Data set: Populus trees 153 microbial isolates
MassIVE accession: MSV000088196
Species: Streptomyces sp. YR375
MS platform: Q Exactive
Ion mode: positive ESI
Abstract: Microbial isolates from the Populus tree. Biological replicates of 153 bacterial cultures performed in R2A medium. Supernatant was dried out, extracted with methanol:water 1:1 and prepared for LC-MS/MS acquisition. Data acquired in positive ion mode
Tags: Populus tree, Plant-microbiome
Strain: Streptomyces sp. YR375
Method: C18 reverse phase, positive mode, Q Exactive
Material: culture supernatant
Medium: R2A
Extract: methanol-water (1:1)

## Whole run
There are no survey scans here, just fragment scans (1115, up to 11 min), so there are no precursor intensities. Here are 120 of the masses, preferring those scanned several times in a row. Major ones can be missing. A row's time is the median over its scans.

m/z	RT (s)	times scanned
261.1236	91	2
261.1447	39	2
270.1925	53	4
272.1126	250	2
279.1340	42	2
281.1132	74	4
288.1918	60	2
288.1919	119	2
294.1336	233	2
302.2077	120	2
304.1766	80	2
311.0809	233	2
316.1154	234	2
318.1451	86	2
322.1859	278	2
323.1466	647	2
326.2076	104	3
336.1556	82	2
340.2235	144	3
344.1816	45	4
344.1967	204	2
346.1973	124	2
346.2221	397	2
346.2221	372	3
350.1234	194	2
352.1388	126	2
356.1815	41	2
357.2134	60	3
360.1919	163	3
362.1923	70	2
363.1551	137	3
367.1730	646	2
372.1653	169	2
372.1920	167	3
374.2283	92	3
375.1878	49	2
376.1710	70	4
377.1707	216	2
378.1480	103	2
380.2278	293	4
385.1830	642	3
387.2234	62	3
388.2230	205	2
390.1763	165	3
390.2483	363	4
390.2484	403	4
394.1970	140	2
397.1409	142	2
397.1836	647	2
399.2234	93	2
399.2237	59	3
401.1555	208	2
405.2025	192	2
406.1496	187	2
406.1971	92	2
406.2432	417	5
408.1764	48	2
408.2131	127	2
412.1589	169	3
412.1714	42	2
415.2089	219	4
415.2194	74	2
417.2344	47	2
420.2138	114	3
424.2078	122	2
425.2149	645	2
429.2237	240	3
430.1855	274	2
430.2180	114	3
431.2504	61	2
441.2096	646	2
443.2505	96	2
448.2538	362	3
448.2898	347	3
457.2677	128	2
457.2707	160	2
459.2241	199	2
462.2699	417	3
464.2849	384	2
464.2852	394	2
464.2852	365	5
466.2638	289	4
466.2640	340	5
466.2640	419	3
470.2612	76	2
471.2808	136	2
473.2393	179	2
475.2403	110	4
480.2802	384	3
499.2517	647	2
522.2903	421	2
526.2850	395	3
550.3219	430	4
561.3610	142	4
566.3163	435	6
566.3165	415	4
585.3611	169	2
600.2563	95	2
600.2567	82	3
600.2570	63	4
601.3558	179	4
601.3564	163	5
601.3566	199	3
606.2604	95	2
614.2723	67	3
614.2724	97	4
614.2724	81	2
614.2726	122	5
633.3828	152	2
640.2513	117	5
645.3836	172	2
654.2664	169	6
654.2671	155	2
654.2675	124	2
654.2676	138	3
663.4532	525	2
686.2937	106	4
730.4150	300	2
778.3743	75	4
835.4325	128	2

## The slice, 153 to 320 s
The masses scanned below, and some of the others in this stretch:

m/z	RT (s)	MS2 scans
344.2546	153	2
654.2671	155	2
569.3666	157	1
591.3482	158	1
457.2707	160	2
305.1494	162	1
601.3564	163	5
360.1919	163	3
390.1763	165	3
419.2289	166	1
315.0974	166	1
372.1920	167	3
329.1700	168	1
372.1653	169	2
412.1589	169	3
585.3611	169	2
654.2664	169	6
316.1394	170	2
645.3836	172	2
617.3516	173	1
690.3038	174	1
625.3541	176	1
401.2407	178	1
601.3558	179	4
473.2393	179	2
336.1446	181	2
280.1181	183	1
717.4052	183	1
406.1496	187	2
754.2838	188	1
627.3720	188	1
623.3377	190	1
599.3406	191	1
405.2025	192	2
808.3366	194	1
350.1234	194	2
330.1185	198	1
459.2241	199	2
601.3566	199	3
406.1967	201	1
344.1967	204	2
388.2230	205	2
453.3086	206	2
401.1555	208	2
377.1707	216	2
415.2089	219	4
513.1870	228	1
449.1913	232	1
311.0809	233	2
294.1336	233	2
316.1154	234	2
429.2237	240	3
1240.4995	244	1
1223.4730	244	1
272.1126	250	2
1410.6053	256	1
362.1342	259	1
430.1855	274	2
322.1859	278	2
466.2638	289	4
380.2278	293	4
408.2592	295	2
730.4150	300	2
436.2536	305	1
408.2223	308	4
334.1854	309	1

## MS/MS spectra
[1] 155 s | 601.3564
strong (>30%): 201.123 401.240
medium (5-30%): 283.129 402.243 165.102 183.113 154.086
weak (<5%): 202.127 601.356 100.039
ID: Neutral formula C27H48N6O9 ([M+H]+); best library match deferrioxamine E, SMILES O=C1CCC(=O)N(O)CCCCCNC(=O)CCC(=O)N(O)CCCCCNC(=O)CCC(=O)N(O)CCCCCN1.
Annotated peaks: m/z 601.356 C27H49N6O9+ precursor; m/z 401.240 C18H33N4O6+; m/z 283.129 C13H19N2O5+; m/z 201.123 C9H17N2O3+; m/z 183.113 C9H15N2O2+; m/z 165.102 C9H13N2O+; m/z 154.086 C8H12NO2+; m/z 100.039 C4H6NO2+

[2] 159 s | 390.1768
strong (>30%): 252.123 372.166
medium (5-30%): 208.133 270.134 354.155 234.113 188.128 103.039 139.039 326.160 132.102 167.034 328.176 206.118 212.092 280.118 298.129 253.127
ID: Ion C17H28NO9+, likely [M+H]+ of C17H27NO9; structure open.
Annotated peaks: m/z 372.166 C17H26NO8+ (H2O lost); m/z 354.155 C17H24NO7+ (2 H2O lost); m/z 328.176 C16H26NO6+ (CH2O3 lost); m/z 326.160 C16H24NO6+ (CH2O2 + H2O lost); m/z 298.129 C14H20NO6+ (C3H8O3 lost); m/z 280.118 C14H18NO5+; m/z 270.134 C13H20NO5+; m/z 252.123 C13H18NO4+; m/z 212.092 C10H14NO4+; m/z 208.133 C12H18NO2+; m/z 206.118 C12H16NO2+; m/z 188.128 C9H18NO3+; m/z 167.034 C8H7O4+; m/z 139.039 C7H7O3+; m/z 132.102 C6H14NO2+; m/z 103.039 C4H7O3+

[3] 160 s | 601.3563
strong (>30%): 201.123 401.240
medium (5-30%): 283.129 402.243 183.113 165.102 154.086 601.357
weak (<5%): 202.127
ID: deferrioxamine E, C27H48N6O9, [M+H]+, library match (level 2). SMILES O=C1CCC(=O)N(O)CCCCCNC(=O)CCC(=O)N(O)CCCCCNC(=O)CCC(=O)N(O)CCCCCN1.
Annotated peaks: m/z 601.357 C27H49N6O9+ precursor; m/z 401.240 C18H33N4O6+; m/z 283.129 C13H19N2O5+; m/z 201.123 C9H17N2O3+; m/z 183.113 C9H15N2O2+; m/z 165.102 C9H13N2O+; m/z 154.086 C8H12NO2+

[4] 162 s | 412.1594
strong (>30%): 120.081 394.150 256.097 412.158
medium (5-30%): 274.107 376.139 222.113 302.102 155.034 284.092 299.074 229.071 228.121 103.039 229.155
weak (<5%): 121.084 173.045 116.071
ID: Comes out with scan 2, and the two masses fit one molecule, C17H27NO9, as [M+H]+ there and [M+Na]+ here. Going by this scan only: Ion C19H26NO9+, likely [M+H]+ of C19H25NO9; structure open.
Annotated peaks: m/z 412.158 C19H26NO9+ precursor; m/z 394.150 C19H24NO8+ (H2O lost); m/z 376.139 C19H22NO7+ (2 H2O lost); m/z 302.102 C16H16NO5+; m/z 284.092 C16H14NO4+; m/z 274.107 C15H16NO4+; m/z 229.071 C10H13O6+; m/z 222.113 C12H16NO3+; m/z 173.045 C7H9O5+; m/z 155.034 C7H7O4+; m/z 120.081 C8H10N+; m/z 116.071 C5H10NO2+; m/z 103.039 C4H7O3+

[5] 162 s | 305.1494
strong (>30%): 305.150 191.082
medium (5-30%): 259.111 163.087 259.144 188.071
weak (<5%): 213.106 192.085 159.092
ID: Ion C16H21N2O4+, likely [M+H]+ of C16H20N2O4; structure open. This scan alone may not settle the call.
Structure candidates for C16H20N2O4 [M+H]+, most likely first: CC(=O)N1CCCC1C(=O)NC(Cc1ccccc1)C(=O)O: 0.16; something else: 0.84
Annotated peaks: m/z 305.150 C16H21N2O4+ precursor; m/z 259.144 C15H19N2O2+ (CH2O2 lost); m/z 191.082 C10H11N2O2+; m/z 188.071 C11H10NO2+; m/z 163.087 C9H11N2O+; m/z 159.092 C10H11N2+

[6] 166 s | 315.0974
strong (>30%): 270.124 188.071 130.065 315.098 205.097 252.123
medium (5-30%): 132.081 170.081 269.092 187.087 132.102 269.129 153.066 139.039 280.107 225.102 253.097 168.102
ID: Ion C16H15N2O5+, likely [M+H]+ of C16H14N2O5; structure open.
Annotated peaks: m/z 315.098 C16H15N2O5+ precursor; m/z 269.092 C15H13N2O3+ (CH2O2 lost); m/z 253.097 C15H13N2O2+ (CH2O3 lost); m/z 225.102 C14H13N2O+ (C2H2O4 lost); m/z 188.071 C11H10NO2+; m/z 187.087 C11H11N2O+; m/z 153.066 C7H9N2O2+; m/z 139.039 C7H7O3+; m/z 132.081 C9H10N+; m/z 130.065 C9H8N+

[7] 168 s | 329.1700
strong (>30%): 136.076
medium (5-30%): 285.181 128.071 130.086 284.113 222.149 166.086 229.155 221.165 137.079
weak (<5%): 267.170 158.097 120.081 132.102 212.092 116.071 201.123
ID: Ion C15H25N2O6+, likely [M+H]+ of C15H24N2O6; structure open.
Annotated peaks: m/z 285.181 C14H25N2O4+ (CO2 lost); m/z 284.113 C13H18NO6+ (C2H7N lost); m/z 267.170 C14H23N2O3+ (CH2O3 lost); m/z 229.155 C11H21N2O3+; m/z 222.149 C13H20NO2+; m/z 221.165 C13H21N2O+; m/z 212.092 C10H14NO4+; m/z 201.123 C9H17N2O3+; m/z 166.086 C9H12NO2+; m/z 158.097 C11H12N+; m/z 136.076 C8H10NO+; m/z 132.102 C6H14NO2+; m/z 130.086 C6H12NO2+; m/z 128.071 C6H10NO2+; m/z 120.081 C8H10N+; m/z 116.071 C5H10NO2+

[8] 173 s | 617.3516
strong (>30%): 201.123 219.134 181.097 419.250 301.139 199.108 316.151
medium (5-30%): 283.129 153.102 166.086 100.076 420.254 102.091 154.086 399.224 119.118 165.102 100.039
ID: Tentatively O=C1CCC(=O)N(O)CCCCCNC(=O)CCC(=O)N(O)CCCCCN(O)C(=O)CCC(=O)N(O)CCCCCN1 or a related isomer (C27H48N6O10, [M+H]+).
Annotated peaks: m/z 419.250 C18H35N4O7+; m/z 316.151 C13H22N3O6+; m/z 301.139 C13H21N2O6+; m/z 283.129 C13H19N2O5+; m/z 219.134 C9H19N2O4+; m/z 201.123 C9H17N2O3+; m/z 199.108 C9H15N2O3+; m/z 181.097 C9H13N2O2+; m/z 166.086 C9H12NO2+; m/z 165.102 C9H13N2O+; m/z 154.086 C8H12NO2+; m/z 153.102 C8H13N2O+; m/z 119.118 C5H15N2O+; m/z 102.091 C5H12NO+; m/z 100.076 C5H10NO+; m/z 100.039 C4H6NO2+

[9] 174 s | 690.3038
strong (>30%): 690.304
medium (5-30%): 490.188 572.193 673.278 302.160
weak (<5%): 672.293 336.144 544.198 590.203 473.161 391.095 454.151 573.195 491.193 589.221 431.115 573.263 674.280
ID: Losses from the precursor: NH3 to 673.278, H2O to 672.293. No confident formula. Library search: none.

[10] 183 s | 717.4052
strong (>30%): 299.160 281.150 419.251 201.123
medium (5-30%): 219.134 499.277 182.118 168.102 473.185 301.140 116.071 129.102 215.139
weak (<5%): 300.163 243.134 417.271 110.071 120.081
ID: Fragments with one fitting formula: 129.102 C6H13N2O+, 116.071 C5H10NO2+. No confident formula. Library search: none.

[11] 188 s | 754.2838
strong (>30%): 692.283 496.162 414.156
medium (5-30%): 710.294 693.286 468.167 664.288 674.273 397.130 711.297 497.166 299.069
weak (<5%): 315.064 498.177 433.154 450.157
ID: Losses from the precursor: CO2 to 710.294. Formula candidates: C38H48N3O9S2+, score 0.22. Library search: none.

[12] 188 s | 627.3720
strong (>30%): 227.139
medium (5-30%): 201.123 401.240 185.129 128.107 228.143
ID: Ion formula probably C29H51N6O9+. This scan alone may not settle the call.
Annotated peaks: m/z 401.240 C18H33N4O6+; m/z 227.139 C11H19N2O3+; m/z 201.123 C9H17N2O3+; m/z 185.129 C9H17N2O2+; m/z 128.107 C7H14NO+

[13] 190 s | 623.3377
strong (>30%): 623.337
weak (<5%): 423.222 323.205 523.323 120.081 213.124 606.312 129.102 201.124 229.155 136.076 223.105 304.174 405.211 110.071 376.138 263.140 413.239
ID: [M+Na]+ of C27H48N6O9; best candidate, uncertain: deferrioxamine E, O=C1CCC(O)=NCCCCCN(O)C(=O)CCC(O)=NCCCCCN(O)C(=O)CCC(O)=NCCCCCN1O. Class: Macrolactams.
Structure candidates for C27H48N6O9 [M+Na]+, most likely first: deferrioxamine E, O=C1CCC(O)=NCCCCCN(O)C(=O)CCC(O)=NCCCCCN(O)C(=O)CCC(O)=NCCCCCN1O: 0.62; something else: 0.38
Annotated peaks: m/z 623.337 C27H48N6NaO9+ precursor; m/z 606.312 C27H45N5NaO9+ (NH3 lost); m/z 376.138 C17H23NNaO7+; m/z 323.205 C14H28N4NaO3+; m/z 263.140 C14H19N2O3+; m/z 229.155 C11H21N2O3+; m/z 223.105 C9H16N2NaO3+; m/z 213.124 C10H17N2O3+; m/z 201.124 C9H17N2O3+; m/z 136.076 C8H10NO+; m/z 129.102 C6H13N2O+; m/z 120.081 C8H10N+; m/z 110.071 C5H8N3+

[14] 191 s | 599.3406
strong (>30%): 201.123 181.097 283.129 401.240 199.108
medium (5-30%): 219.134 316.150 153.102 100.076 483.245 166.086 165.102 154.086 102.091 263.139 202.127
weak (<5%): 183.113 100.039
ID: Ion C27H47N6O9+, likely [M+H]+ of C27H46N6O9; structure open.
Structure candidates for C27H46N6O9 [M+H]+, most likely first: O=C1CCC(=O)N(O)CCCCCNC(=O)CCC(=O)N(O)CCCCCNC(=O)CCC(=O)N(O)CCCC=CN1 (in silico): 0.15; something else: 0.85
Annotated peaks: m/z 483.245 C22H35N4O8+; m/z 401.240 C18H33N4O6+; m/z 316.150 C13H22N3O6+; m/z 283.129 C13H19N2O5+; m/z 263.139 C14H19N2O3+; m/z 219.134 C9H19N2O4+; m/z 201.123 C9H17N2O3+; m/z 199.108 C9H15N2O3+; m/z 183.113 C9H15N2O2+; m/z 181.097 C9H13N2O2+; m/z 166.086 C9H12NO2+; m/z 165.102 C9H13N2O+; m/z 154.086 C8H12NO2+; m/z 153.102 C8H13N2O+; m/z 102.091 C5H12NO+; m/z 100.076 C5H10NO+; m/z 100.039 C4H6NO2+

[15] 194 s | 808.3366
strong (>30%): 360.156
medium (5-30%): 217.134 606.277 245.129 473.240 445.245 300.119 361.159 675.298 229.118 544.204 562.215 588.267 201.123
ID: Ion C35H50N7O15+, likely [M+H]+ of C35H49N7O15; structure open.
Annotated peaks: m/z 300.119 C12H18N3O6+; m/z 245.129 C14H17N2O2+; m/z 229.118 C10H17N2O4+; m/z 217.134 C13H17N2O+; m/z 201.123 C9H17N2O3+

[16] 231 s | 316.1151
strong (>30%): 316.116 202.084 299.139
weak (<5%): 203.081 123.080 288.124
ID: Ion formula probably C15H19NNaO5+.
Annotated peaks: m/z 316.116 C15H19NNaO5+ precursor; m/z 202.084 C10H13NNaO2+; m/z 123.080 C8H11O+

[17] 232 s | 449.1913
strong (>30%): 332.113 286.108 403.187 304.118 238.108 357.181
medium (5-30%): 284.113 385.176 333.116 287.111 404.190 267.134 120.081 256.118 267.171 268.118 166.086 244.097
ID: Ion C22H29N2O8+, likely [M+H]+ of C22H28N2O8; structure open.
Annotated peaks: m/z 403.187 C21H27N2O6+ (CH2O2 lost); m/z 385.176 C21H25N2O5+ (CH2O2 + H2O lost); m/z 357.181 C20H25N2O4+ (C2H4O4 lost); m/z 332.113 C17H18NO6+; m/z 304.118 C16H18NO5+; m/z 286.108 C16H16NO4+; m/z 284.113 C13H18NO6+; m/z 268.118 C13H18NO5+; m/z 267.171 C14H23N2O3+; m/z 267.134 C13H19N2O4+; m/z 256.118 C12H18NO5+; m/z 244.097 C14H14NO3+; m/z 238.108 C12H16NO4+; m/z 166.086 C9H12NO2+; m/z 120.081 C8H10N+

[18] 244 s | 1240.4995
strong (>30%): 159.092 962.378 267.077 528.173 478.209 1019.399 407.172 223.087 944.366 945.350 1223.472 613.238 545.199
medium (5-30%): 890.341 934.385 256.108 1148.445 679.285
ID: Losses from the precursor: NH3 to 1223.472. Fragments with one fitting formula: 159.092 C10H11N2+. No confident formula. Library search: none.

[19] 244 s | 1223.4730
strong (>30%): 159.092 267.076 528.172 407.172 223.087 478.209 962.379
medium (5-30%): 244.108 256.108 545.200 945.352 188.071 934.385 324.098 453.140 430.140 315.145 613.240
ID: Fragments with one fitting formula: 159.092 C10H11N2+. No confident formula. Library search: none.

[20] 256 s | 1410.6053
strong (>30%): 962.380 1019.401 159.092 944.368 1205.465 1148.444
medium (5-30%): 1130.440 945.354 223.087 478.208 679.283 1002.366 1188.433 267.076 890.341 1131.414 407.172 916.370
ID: Fragments with one fitting formula: 159.092 C10H11N2+. No confident formula. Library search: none.

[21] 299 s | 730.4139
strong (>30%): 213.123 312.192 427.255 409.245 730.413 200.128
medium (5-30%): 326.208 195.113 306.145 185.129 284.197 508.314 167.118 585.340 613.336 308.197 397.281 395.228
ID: Ion C36H56N7O9+, likely [M+H]+ of C36H55N7O9; structure open.
Annotated peaks: m/z 730.413 C36H56N7O9+ precursor; m/z 585.340 C30H45N6O6+; m/z 508.314 C25H42N5O6+; m/z 427.255 C20H35N4O6+; m/z 326.208 C16H28N3O4+; m/z 312.192 C15H26N3O4+; m/z 308.197 C16H26N3O3+; m/z 306.145 C15H20N3O4+; m/z 284.197 C14H26N3O3+; m/z 213.123 C10H17N2O3+; m/z 200.128 C10H18NO3+; m/z 195.113 C10H15N2O2+; m/z 185.129 C9H17N2O2+; m/z 167.118 C9H15N2O+

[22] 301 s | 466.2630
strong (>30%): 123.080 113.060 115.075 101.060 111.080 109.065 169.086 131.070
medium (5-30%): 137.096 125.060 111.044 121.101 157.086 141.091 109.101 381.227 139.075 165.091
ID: Ion C21H40NO10+, likely [M+NH4]+ of C21H36O10; structure open.
Annotated peaks: m/z 169.086 C9H13O3+; m/z 165.091 C10H13O2+; m/z 157.086 C8H13O3+; m/z 141.091 C8H13O2+; m/z 139.075 C8H11O2+; m/z 137.096 C9H13O+; m/z 131.070 C6H11O3+; m/z 125.060 C7H9O2+; m/z 123.080 C8H11O+; m/z 121.101 C9H13+; m/z 115.075 C6H11O2+; m/z 113.060 C6H9O2+; m/z 111.080 C7H11O+; m/z 111.044 C6H7O2+; m/z 109.101 C8H13+; m/z 109.065 C7H9O+; m/z 101.060 C5H9O2+

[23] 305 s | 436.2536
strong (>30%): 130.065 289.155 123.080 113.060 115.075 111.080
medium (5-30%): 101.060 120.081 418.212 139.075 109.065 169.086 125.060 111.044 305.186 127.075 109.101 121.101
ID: Ion formula probably C20H38NO9+. This scan alone may not settle the call.
Annotated peaks: m/z 169.086 C9H13O3+; m/z 139.075 C8H11O2+; m/z 127.075 C7H11O2+; m/z 125.060 C7H9O2+; m/z 123.080 C8H11O+; m/z 121.101 C9H13+; m/z 115.075 C6H11O2+; m/z 113.060 C6H9O2+; m/z 111.080 C7H11O+; m/z 111.044 C6H7O2+; m/z 109.101 C8H13+; m/z 109.065 C7H9O+; m/z 101.060 C5H9O2+

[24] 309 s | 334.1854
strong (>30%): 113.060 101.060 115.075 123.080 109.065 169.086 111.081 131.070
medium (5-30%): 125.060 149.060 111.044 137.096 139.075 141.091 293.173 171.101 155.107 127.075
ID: Ion C15H28NO7+, likely [M+NH4]+ of C15H24O7; structure open.
Annotated peaks: m/z 171.101 C9H15O3+; m/z 169.086 C9H13O3+; m/z 155.107 C9H15O2+; m/z 149.060 C9H9O2+; m/z 141.091 C8H13O2+; m/z 139.075 C8H11O2+; m/z 137.096 C9H13O+; m/z 131.070 C6H11O3+; m/z 127.075 C7H11O2+; m/z 125.060 C7H9O2+; m/z 123.080 C8H11O+; m/z 115.075 C6H11O2+; m/z 113.060 C6H9O2+; m/z 111.081 C7H11O+; m/z 111.044 C6H7O2+; m/z 109.065 C7H9O+; m/z 101.060 C5H9O2+

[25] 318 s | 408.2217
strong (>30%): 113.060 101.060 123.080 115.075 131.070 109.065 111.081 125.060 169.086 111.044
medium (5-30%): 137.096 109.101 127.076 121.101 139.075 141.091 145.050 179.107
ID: Ion C18H34NO9+, likely [M+NH4]+ of C18H30O9; structure open.
Annotated peaks: m/z 179.107 C11H15O2+; m/z 169.086 C9H13O3+; m/z 145.050 C6H9O4+; m/z 141.091 C8H13O2+; m/z 139.075 C8H11O2+; m/z 137.096 C9H13O+; m/z 131.070 C6H11O3+; m/z 127.076 C7H11O2+; m/z 125.060 C7H9O2+; m/z 123.080 C8H11O+; m/z 121.101 C9H13+; m/z 115.075 C6H11O2+; m/z 113.060 C6H9O2+; m/z 111.081 C7H11O+; m/z 111.044 C6H7O2+; m/z 109.101 C8H13+; m/z 109.065 C7H9O+; m/z 101.060 C5H9O2+

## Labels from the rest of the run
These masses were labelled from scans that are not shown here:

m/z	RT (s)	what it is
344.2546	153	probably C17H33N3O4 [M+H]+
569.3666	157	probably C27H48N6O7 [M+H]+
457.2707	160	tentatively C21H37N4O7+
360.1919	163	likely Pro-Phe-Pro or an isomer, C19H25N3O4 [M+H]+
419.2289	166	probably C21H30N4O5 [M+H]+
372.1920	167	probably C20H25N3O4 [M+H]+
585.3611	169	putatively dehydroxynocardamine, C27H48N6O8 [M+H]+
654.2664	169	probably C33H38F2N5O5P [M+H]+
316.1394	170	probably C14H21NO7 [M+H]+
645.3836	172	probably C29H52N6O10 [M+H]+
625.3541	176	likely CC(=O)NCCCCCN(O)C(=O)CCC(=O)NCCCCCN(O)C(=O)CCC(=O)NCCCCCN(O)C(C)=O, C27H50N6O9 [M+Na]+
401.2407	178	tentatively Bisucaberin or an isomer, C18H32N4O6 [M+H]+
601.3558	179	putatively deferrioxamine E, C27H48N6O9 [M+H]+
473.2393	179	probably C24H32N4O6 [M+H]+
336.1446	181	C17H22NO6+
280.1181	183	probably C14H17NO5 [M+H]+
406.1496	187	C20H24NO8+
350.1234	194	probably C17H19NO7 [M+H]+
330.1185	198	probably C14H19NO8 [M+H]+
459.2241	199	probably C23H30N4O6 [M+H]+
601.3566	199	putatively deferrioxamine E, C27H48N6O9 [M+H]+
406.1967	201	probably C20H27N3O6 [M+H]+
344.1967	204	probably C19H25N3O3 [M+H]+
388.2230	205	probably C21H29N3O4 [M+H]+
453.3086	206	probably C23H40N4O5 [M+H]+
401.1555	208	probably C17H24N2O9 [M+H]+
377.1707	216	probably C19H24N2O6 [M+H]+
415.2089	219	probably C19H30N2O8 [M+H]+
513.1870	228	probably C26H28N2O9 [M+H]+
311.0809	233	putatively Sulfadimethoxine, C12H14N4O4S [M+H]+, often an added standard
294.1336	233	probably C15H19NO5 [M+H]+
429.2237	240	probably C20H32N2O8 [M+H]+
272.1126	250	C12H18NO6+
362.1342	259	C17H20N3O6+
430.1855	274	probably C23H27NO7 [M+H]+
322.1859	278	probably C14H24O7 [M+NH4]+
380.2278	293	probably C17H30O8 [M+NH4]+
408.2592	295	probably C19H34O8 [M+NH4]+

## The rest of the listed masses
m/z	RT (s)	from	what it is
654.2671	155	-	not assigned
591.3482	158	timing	probably [M+Na]+ of the molecule that gives 569.3666 (C27H48N6O7)
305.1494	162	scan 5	probably C16H20N2O4 [M+H]+
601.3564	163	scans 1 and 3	putatively deferrioxamine E, C27H48N6O9 [M+H]+
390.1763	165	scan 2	probably C17H27NO9 [M+H]+
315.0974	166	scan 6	probably C16H14N2O5 [M+H]+
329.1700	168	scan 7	probably C15H24N2O6 [M+H]+
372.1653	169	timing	probably [M+H-H2O]+ of the molecule that gives 390.1763 (C17H27NO9)
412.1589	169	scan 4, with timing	probably C19H25NO9 [M+H]+, though it may just be [M+Na]+ of the molecule that gives 390.1763 (C17H27NO9)
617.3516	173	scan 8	tentatively O=C1CCC(=O)N(O)CCCCCNC(=O)CCC(=O)N(O)CCCCCN(O)C(=O)CCC(=O)N(O)CCCCCN1 or an isomer, C27H48N6O10 [M+H]+
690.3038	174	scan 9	not assigned
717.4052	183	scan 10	not assigned
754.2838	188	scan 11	not assigned
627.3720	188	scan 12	tentatively C29H51N6O9+
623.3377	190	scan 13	tentatively deferrioxamine E, C27H48N6O9 [M+Na]+
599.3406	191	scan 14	probably C27H46N6O9 [M+H]+
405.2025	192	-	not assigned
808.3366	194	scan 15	probably C35H49N7O15 [M+H]+
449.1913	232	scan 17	probably C22H28N2O8 [M+H]+
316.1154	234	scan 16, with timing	probably [M+Na]+ of the molecule that gives 294.1336 (C15H19NO5)
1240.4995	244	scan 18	not assigned
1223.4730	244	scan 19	not assigned
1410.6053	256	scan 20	not assigned
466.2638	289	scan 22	probably C21H36O10 [M+NH4]+
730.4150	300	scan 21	probably C36H55N7O9 [M+H]+
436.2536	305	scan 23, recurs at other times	tentatively C20H38NO9+ (perhaps background, or a peak's tail)
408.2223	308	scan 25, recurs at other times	probably C18H30O9 [M+NH4]+ (perhaps background, or a peak's tail)
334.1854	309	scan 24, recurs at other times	probably C15H24O7 [M+NH4]+ (perhaps background, or a peak's tail)

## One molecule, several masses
- At 157 s, 2 masses probably come from one molecule, C27H48N6O7: 569.3666 [M+H]+ and 591.3482 [M+Na]+.
- At 165 s, 2 masses probably come from one molecule, C17H27NO9: 390.1763 [M+H]+ and 372.1653 [M+H-H2O]+.
- At 233 s, 2 masses probably come from one molecule, C15H19NO5: 294.1336 [M+H]+ and 316.1154 [M+Na]+.